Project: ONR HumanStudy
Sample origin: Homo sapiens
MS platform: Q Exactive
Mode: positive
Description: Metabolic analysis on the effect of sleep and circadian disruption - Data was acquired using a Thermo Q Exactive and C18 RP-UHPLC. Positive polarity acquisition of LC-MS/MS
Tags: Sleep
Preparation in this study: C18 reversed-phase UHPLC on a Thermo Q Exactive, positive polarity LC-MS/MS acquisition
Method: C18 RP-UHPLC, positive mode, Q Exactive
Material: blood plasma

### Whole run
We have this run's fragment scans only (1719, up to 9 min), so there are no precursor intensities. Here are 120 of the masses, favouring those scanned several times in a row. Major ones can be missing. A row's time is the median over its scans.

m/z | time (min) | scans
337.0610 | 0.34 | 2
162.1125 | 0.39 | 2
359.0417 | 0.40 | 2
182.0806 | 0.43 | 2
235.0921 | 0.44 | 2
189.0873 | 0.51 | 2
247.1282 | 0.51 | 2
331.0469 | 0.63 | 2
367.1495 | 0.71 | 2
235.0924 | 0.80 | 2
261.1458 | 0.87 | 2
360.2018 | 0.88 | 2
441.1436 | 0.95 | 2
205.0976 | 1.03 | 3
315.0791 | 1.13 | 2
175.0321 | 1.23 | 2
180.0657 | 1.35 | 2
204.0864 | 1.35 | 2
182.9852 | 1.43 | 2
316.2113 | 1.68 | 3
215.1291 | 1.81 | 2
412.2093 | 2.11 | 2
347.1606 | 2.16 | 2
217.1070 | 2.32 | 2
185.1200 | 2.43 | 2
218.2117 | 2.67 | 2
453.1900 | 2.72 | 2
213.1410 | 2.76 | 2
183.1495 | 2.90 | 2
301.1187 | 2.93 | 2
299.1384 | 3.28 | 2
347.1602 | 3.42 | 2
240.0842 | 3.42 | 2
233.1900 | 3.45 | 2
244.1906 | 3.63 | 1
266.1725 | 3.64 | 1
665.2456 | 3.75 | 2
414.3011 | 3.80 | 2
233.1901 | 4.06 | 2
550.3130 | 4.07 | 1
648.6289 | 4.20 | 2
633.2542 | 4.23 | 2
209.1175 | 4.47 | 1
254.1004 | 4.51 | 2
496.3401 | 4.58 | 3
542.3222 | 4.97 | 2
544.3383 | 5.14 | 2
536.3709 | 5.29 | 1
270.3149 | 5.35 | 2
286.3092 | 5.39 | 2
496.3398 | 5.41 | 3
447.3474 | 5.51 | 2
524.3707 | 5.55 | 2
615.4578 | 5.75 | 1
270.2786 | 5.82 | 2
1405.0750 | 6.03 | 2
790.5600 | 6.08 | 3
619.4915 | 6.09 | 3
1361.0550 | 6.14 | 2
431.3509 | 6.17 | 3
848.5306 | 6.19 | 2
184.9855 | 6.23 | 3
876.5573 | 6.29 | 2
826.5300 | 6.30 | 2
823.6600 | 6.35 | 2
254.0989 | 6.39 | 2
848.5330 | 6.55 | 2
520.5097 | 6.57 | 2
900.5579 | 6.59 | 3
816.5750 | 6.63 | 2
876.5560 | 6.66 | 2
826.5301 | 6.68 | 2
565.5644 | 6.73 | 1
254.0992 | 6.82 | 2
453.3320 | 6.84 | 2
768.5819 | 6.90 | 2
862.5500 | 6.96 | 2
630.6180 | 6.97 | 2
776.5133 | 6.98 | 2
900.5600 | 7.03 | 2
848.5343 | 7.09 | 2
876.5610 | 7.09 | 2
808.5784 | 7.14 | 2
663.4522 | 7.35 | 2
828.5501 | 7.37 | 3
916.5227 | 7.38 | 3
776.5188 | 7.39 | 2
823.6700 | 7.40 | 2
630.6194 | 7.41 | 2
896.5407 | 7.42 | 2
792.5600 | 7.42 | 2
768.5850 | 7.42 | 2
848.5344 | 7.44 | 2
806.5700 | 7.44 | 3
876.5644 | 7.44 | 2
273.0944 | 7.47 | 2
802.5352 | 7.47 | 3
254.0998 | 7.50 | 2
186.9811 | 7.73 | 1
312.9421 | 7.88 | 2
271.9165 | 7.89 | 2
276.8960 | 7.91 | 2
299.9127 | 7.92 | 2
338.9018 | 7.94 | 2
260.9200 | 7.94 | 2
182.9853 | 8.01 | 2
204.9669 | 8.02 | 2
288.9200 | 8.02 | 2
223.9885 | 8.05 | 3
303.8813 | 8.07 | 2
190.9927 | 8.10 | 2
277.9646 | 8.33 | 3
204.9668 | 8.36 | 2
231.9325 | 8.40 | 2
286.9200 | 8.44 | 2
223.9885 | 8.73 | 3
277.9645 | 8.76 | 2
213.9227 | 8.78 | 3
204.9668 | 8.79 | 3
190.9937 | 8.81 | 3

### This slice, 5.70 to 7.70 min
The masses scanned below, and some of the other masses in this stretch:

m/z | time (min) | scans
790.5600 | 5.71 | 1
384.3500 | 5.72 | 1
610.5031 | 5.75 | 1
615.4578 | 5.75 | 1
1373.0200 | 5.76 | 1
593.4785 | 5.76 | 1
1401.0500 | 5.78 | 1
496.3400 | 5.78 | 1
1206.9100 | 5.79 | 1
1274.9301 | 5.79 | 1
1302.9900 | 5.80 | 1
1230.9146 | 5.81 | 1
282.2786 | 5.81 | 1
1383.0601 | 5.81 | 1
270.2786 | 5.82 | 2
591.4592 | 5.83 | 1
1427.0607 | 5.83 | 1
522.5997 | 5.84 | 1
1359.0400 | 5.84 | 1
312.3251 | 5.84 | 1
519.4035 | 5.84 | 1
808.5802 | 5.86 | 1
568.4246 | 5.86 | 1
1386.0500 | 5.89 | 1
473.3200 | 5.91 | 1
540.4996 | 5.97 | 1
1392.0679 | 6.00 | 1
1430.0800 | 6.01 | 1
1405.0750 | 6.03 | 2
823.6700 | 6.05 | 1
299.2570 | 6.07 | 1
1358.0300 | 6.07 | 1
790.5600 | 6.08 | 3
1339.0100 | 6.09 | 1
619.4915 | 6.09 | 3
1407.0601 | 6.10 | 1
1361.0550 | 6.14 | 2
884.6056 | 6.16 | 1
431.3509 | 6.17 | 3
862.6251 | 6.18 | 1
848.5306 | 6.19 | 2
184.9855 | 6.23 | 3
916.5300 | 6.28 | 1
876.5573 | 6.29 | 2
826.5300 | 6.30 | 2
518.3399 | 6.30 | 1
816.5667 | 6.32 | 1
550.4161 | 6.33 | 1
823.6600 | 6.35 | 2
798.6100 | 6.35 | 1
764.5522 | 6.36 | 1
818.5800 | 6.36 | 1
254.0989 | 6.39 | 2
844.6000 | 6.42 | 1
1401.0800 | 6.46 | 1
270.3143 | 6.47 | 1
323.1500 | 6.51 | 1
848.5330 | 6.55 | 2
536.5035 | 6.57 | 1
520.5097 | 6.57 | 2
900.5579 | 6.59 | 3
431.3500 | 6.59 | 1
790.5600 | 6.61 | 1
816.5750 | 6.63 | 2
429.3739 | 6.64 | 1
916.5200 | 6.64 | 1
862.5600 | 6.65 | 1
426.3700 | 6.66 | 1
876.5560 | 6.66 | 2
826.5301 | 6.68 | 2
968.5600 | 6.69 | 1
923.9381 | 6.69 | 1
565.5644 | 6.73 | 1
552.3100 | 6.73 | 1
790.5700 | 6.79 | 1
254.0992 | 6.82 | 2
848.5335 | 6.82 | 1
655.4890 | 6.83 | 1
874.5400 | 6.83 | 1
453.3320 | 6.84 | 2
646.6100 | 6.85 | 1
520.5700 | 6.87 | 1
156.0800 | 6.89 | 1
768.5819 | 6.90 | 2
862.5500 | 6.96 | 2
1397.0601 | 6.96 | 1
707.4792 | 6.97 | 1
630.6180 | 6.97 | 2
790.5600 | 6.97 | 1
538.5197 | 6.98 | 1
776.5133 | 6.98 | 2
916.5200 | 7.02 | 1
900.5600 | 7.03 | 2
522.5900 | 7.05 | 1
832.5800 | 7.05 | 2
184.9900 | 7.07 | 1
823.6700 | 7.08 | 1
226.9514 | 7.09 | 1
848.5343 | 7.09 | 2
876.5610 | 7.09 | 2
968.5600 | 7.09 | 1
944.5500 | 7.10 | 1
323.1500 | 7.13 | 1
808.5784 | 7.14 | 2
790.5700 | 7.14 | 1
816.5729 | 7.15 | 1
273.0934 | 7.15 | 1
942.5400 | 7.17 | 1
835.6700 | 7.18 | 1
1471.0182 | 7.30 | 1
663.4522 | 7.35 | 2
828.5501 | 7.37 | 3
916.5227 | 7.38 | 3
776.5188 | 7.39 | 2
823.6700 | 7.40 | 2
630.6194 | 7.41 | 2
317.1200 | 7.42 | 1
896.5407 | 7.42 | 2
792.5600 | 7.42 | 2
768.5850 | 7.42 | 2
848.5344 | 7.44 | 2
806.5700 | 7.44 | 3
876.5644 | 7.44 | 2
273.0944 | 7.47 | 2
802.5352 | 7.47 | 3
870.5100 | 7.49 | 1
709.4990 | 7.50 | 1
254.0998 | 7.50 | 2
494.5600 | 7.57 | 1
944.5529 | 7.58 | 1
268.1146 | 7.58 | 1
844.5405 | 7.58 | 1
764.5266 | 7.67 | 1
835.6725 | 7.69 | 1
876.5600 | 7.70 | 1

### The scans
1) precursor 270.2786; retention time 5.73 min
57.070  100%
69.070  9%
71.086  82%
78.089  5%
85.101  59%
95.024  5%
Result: Small ions: 85.101 C6H13+, 71.086 C5H11+, 69.070 C5H9+, 57.070 C4H9+. Ranked ion formulas (unconfirmed): C17H36NO+, score 0.87. The first would be C17H35NO as [M+H]+.

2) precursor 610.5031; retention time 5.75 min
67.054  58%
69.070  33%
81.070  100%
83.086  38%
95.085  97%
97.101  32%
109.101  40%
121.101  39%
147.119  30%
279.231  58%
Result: A weak lead: FA 36:4;O4, C36H64O6, [M+NH4]+.

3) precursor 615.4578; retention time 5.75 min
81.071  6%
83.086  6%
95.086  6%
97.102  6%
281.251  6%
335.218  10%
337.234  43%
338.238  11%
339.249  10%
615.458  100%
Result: Comes out with scan 2, and the two masses fit one molecule, C36H64O6, as [M+NH4]+ there and [M+Na]+ here. That would make the ion C36H64NaO6+.

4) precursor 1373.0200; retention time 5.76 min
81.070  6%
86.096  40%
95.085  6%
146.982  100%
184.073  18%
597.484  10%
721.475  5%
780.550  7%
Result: Small ions: 95.085 C7H11+, 86.096 C5H12N+, 81.070 C6H9+.

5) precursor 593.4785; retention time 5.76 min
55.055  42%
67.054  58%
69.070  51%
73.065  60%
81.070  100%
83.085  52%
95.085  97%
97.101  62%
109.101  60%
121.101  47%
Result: Comes out with scan 2, and together they fit one molecule, C36H64O6, as [M+NH4]+ there and [M+H]+ here. That would make the ion C36H65O6+.

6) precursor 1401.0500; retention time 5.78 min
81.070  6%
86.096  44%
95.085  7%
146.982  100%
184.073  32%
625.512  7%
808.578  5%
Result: Small ions: 95.085 C7H11+, 86.096 C5H12N+, 81.070 C6H9+.

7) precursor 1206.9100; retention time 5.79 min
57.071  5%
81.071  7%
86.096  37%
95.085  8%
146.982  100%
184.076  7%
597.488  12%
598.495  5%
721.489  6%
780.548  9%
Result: Ion formula probably C62H128NO20+. Another ion of the same compound would help confirm this. Much of the strong signal is not assigned to this ion.

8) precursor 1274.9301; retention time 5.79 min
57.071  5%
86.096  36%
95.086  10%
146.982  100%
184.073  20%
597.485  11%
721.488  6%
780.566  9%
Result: Small ions: 95.086 C7H11+, 86.096 C5H12N+, 57.071 C4H9+.

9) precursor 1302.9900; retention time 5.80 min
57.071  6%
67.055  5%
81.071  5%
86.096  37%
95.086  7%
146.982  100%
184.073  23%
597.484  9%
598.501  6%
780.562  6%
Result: Small ions: 95.086 C7H11+, 86.096 C5H12N+, 81.071 C6H9+, 67.055 C5H7+, 57.071 C4H9+.

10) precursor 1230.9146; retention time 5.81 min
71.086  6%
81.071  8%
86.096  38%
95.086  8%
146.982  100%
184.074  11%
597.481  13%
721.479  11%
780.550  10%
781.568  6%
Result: Small ions: 95.086 C7H11+, 86.096 C5H12N+, 81.071 C6H9+, 71.086 C5H11+.

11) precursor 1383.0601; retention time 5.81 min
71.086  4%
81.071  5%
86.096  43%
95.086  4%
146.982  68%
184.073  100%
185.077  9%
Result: Small ions: 86.096 C5H12N+, 81.071 C6H9+.

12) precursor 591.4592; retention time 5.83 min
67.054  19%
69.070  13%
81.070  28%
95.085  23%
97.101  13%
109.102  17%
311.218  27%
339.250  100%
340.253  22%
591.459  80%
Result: Ion formula probably C36H63O6+. A better scan would help confirm this.

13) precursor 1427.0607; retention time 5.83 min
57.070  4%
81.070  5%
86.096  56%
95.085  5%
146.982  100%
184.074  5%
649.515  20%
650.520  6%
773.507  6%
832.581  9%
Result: Small ions: 95.085 C7H11+, 86.096 C5H12N+.

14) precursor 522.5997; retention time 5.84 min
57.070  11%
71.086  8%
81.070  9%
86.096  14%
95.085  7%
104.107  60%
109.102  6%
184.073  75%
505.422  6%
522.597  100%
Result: Small ions: 104.107 C5H14NO+, 86.096 C5H12N+, 81.070 C6H9+, 71.086 C5H11+, 57.070 C4H9+.

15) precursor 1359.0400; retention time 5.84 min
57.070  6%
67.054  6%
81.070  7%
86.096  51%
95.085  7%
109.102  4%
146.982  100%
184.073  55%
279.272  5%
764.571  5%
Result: Small ions: 95.085 C7H11+, 86.096 C5H12N+, 81.070 C6H9+, 67.054 C5H7+, 57.070 C4H9+.

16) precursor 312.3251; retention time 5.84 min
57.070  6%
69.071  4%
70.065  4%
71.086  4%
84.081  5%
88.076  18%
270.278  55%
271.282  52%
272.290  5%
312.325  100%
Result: Neutral losses: C3H6 to 270.278. Ion formula probably C20H42NO+.

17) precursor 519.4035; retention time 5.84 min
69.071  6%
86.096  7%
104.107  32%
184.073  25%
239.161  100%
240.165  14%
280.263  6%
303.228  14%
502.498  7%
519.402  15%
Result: Small ions: 104.107 C5H14NO+, 86.096 C5H12N+, 69.071 C5H9+.

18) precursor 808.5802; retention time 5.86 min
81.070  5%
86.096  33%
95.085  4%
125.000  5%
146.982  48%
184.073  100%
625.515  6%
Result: Ion formula probably C44H84NNaO8P+.

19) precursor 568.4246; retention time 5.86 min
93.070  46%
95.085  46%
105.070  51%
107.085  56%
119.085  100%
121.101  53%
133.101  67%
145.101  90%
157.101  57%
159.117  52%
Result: Small ions: 157.101 C12H13+, 145.101 C11H13+, 133.101 C10H13+, 119.085 C9H11+, 107.085 C8H11+.

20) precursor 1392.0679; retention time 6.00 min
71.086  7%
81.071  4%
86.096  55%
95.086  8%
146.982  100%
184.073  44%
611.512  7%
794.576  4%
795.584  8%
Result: Small ions: 95.086 C7H11+, 86.096 C5H12N+, 71.086 C5H11+.

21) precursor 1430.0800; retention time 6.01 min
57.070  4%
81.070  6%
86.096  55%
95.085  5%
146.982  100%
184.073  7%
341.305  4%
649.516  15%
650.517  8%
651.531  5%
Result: Small ions: 95.085 C7H11+, 86.096 C5H12N+, 81.070 C6H9+.

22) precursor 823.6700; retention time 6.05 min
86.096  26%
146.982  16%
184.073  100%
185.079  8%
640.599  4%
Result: Ion formula probably C46H93N2NaO6P+.

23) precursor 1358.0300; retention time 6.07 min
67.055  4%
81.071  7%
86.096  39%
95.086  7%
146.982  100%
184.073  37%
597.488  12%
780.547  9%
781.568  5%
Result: Small ions: 95.086 C7H11+, 86.096 C5H12N+, 81.071 C6H9+.

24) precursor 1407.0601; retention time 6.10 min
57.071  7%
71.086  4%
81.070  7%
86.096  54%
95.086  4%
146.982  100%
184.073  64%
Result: Small ions: 86.096 C5H12N+, 81.070 C6H9+, 57.071 C4H9+.

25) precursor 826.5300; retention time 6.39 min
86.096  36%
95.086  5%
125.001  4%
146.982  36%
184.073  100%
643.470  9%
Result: Ion formula probably C46H78NNaO8P+.

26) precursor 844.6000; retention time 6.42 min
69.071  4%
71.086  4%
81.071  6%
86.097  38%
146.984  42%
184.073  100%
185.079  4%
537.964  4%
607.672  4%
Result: Small ions: 86.097 C5H12N+, 81.071 C6H9+.

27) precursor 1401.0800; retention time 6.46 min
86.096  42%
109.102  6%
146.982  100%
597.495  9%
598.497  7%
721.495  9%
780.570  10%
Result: Small ions: 109.102 C8H13+, 86.096 C5H12N+.

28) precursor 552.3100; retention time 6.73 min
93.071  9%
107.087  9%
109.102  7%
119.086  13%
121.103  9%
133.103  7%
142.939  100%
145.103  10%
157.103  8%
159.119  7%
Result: Small ions: 119.086 C9H11+, 109.102 C8H13+, 93.071 C7H9+.

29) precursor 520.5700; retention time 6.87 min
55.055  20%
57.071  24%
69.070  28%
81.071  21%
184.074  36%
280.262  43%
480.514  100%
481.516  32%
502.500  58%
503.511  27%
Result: Small ions: 81.071 C6H9+, 69.070 C5H9+, 57.071 C4H9+, 55.055 C4H7+.

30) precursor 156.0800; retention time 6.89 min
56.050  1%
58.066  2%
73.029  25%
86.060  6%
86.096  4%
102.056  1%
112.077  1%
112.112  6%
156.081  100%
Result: No confident match or formula.

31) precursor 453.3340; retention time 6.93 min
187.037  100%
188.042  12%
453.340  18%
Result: Ion formula probably C28H46NaO3+. Another ion of the same compound would help confirm this.

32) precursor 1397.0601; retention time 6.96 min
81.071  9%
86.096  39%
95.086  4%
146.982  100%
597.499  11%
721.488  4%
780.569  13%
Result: Small ions: 86.096 C5H12N+, 81.071 C6H9+.

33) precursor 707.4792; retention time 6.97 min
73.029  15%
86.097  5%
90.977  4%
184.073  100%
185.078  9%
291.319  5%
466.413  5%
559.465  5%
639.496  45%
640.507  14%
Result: Small ions: 86.097 C5H12N+, 73.029 C3H5O2+.

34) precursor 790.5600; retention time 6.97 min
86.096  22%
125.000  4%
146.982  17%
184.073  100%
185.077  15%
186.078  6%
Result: C42H81NO10P+; most likely C42H80NO10P as [M+H]+. No structure assigned. A better scan would help confirm this.

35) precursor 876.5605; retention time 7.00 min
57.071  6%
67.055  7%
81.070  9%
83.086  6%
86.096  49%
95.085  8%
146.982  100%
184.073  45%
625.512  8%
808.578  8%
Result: Small ions: 95.085 C7H11+, 86.096 C5H12N+, 83.086 C6H11+, 81.070 C6H9+, 67.055 C5H7+.

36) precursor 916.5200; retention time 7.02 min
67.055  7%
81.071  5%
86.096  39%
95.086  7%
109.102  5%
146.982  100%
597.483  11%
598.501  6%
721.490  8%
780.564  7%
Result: Small ions: 95.086 C7H11+, 86.096 C5H12N+, 81.071 C6H9+, 67.055 C5H7+.

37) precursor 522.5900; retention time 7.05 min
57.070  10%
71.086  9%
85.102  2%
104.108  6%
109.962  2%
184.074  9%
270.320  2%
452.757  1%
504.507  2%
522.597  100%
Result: Small ions: 104.108 C5H14NO+, 85.102 C6H13+, 71.086 C5H11+, 57.070 C4H9+.

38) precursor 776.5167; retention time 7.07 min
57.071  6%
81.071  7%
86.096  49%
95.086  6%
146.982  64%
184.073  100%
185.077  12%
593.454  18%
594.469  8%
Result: Ion formula probably C42H76NNaO8P+. Class: Glycerophospholipids. A better scan would help confirm this.

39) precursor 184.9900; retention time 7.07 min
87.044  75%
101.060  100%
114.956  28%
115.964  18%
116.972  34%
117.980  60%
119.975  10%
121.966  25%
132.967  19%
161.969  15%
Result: Reads as inorganic or metal-containing ion.

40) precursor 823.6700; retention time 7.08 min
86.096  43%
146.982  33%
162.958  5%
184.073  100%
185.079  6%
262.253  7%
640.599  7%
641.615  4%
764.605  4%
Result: Ion formula probably C46H93N2NaO6P+.

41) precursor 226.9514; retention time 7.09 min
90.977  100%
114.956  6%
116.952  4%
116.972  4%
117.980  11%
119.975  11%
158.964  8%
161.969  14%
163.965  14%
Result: Reads as salt cluster ion.

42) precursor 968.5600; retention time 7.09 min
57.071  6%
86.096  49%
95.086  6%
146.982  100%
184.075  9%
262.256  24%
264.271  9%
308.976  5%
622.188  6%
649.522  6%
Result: Small ions: 95.086 C7H11+, 86.096 C5H12N+, 57.071 C4H9+.

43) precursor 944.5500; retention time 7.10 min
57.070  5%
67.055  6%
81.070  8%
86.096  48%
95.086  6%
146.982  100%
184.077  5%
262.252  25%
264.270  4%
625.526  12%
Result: Small ions: 95.086 C7H11+, 86.096 C5H12N+, 81.070 C6H9+, 67.055 C5H7+.

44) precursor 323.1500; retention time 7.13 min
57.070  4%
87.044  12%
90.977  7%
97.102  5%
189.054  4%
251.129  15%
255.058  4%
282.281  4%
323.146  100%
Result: Small ions: 97.102 C7H13+, 87.044 C4H7O2+, 57.070 C4H9+.

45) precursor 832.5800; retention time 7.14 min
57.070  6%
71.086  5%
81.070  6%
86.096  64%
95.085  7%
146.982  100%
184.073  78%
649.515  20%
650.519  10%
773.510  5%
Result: C46H84NNaO8P+; most likely C46H84NO8P as [M+Na]+. No structure assigned. Class: Glycerophospholipids.

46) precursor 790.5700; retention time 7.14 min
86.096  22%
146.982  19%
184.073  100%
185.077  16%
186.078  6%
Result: Ion formula probably C44H82NNaO7P+.

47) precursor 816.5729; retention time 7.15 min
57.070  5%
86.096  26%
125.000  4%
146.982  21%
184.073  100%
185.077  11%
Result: Likely the lipid PC 36:3;O2 (C44H82NO10P, [M+H]+).

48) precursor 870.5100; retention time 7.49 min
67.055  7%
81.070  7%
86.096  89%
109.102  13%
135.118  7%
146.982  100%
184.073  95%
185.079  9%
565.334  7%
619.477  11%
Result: Small ions: 109.102 C8H13+, 86.096 C5H12N+, 81.070 C6H9+, 67.055 C5H7+.

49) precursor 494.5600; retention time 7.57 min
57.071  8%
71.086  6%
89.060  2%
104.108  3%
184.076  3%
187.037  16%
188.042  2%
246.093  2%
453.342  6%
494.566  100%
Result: Small ions: 104.108 C5H14NO+, 89.060 C4H9O2+, 71.086 C5H11+, 57.071 C4H9+.

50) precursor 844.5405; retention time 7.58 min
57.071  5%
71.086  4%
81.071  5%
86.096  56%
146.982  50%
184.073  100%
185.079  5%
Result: Small ions: 86.096 C5H12N+, 57.071 C4H9+.

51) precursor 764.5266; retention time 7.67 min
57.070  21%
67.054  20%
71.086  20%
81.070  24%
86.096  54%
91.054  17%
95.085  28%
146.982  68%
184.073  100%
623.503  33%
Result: Ion formula probably C43H75NO8P+. A better scan would help confirm this.

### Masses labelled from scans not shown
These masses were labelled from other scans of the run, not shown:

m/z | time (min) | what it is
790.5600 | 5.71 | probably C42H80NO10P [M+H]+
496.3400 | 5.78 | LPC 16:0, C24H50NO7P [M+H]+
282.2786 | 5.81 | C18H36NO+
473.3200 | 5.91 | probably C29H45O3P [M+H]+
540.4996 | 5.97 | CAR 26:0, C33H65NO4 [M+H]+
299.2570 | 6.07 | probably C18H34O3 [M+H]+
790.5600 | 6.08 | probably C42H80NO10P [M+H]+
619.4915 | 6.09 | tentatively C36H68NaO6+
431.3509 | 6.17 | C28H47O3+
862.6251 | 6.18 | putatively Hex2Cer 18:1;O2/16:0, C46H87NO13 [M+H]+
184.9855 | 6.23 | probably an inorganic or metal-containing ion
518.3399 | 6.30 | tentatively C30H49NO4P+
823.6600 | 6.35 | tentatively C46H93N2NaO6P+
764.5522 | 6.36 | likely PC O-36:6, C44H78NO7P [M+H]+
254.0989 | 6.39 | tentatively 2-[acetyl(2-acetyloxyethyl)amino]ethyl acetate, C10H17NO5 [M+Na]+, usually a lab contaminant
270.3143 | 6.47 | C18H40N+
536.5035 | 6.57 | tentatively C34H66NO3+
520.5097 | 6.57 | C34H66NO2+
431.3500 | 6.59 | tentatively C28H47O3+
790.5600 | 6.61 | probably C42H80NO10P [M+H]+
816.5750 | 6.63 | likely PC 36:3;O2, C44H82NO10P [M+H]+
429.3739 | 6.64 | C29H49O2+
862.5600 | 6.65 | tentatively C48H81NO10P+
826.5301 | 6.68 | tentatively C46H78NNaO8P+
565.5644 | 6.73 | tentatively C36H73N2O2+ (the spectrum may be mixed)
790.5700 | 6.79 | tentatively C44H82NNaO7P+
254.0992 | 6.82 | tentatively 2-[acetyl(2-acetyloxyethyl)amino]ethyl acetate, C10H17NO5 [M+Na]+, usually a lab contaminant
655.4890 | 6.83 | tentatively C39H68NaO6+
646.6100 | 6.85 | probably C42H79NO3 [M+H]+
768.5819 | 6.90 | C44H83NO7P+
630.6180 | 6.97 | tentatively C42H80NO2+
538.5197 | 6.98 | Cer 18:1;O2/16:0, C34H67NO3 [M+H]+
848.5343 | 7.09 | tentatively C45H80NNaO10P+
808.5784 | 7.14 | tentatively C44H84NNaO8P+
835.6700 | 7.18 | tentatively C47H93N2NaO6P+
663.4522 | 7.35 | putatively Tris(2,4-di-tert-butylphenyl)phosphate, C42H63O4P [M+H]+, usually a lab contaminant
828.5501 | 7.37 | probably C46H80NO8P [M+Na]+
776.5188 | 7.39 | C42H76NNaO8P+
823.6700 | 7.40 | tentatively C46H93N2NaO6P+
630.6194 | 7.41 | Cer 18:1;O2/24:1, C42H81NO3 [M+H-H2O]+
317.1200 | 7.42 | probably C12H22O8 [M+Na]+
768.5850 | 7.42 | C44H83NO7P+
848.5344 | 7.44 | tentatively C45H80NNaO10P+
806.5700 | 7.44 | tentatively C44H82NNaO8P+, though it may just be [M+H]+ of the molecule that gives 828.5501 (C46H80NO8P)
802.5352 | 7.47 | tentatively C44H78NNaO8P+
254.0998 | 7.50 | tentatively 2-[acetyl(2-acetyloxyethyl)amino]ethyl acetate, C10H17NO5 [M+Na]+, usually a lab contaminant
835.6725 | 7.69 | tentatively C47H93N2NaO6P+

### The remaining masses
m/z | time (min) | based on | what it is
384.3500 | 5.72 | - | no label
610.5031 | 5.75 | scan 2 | tentatively FA 36:4;O4, C36H64O6 [M+NH4]+
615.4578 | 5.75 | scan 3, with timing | probably [M+Na]+ of the molecule that gives 610.5031 (tentatively FA 36:4;O4)
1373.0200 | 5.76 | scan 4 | no label
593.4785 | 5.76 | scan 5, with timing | probably [M+H]+ of the molecule that gives 610.5031 (tentatively FA 36:4;O4)
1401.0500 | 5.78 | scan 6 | no label
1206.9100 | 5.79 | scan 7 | tentatively C62H128NO20+ (the spectrum may be mixed)
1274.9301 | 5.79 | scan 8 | no label
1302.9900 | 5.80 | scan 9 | no label
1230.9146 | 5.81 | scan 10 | no label
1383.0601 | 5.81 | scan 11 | no label
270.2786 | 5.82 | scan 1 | no label
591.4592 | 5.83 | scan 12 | tentatively C36H63O6+
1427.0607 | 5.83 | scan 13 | no label
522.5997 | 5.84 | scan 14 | no label
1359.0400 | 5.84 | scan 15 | no label
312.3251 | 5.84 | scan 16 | tentatively C20H42NO+
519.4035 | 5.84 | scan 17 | no label
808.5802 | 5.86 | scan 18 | tentatively C44H84NNaO8P+
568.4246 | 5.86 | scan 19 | no label
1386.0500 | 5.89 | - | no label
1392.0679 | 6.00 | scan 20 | no label
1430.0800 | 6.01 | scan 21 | no label
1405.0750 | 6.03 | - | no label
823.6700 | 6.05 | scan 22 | tentatively C46H93N2NaO6P+
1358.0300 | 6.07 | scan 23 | no label
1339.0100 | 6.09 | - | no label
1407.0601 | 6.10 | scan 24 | no label
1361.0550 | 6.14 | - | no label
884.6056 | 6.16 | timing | probably [M+Na]+ of the molecule that gives 862.6251 (putatively Hex2Cer 18:1;O2/16:0)
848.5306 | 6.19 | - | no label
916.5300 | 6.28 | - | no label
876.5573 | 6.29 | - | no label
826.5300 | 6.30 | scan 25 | tentatively C46H78NNaO8P+
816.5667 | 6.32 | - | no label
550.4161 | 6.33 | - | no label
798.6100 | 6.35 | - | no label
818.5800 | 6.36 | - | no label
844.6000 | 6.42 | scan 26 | no label
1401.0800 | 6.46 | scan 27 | no label
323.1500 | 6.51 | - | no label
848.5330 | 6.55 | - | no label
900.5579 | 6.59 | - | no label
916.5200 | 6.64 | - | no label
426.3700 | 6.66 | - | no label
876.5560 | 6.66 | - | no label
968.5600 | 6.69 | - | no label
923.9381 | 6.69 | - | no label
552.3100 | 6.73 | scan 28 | no label
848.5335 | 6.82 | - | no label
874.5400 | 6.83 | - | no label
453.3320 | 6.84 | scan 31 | tentatively C28H46NaO3+
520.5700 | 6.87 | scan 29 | no label
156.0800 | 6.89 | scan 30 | no label
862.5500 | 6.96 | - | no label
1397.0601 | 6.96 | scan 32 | no label
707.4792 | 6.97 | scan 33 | no label
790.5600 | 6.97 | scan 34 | probably C42H80NO10P [M+H]+
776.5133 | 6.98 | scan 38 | tentatively C42H76NNaO8P+
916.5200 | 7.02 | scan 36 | no label
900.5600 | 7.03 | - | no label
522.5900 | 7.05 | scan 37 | no label
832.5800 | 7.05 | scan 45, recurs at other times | probably C46H84NO8P [M+Na]+ (perhaps background, or a peak's tail)
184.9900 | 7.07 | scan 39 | probably an inorganic or metal-containing ion
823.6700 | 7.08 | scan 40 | tentatively C46H93N2NaO6P+
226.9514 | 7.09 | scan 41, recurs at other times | probably a salt cluster ion (perhaps background, or a peak's tail)
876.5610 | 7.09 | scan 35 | no label
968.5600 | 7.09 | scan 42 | no label
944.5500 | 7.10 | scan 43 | no label
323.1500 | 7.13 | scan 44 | no label
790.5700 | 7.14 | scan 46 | tentatively C44H82NNaO7P+
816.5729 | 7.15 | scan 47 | likely PC 36:3;O2, C44H82NO10P [M+H]+
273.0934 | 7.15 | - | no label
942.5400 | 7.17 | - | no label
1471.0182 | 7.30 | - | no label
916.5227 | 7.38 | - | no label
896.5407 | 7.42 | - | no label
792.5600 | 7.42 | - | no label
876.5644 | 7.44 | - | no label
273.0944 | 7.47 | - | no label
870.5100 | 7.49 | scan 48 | no label
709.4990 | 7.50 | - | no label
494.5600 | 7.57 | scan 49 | no label
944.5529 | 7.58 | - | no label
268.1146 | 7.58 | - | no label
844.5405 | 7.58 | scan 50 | no label
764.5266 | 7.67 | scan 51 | tentatively C43H75NO8P+
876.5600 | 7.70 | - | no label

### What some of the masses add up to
- At 5.75 min, 3 masses probably come from one molecule, tentatively FA 36:4;O4 (C36H64O6): 610.5031 [M+NH4]+, 593.4785 [M+H]+ and 615.4578 [M+Na]+.
- At 6.18 min, 2 masses probably come from one molecule, putatively Hex2Cer 18:1;O2/16:0 (C46H87NO13): 862.6251 [M+H]+ and 884.6056 [M+Na]+.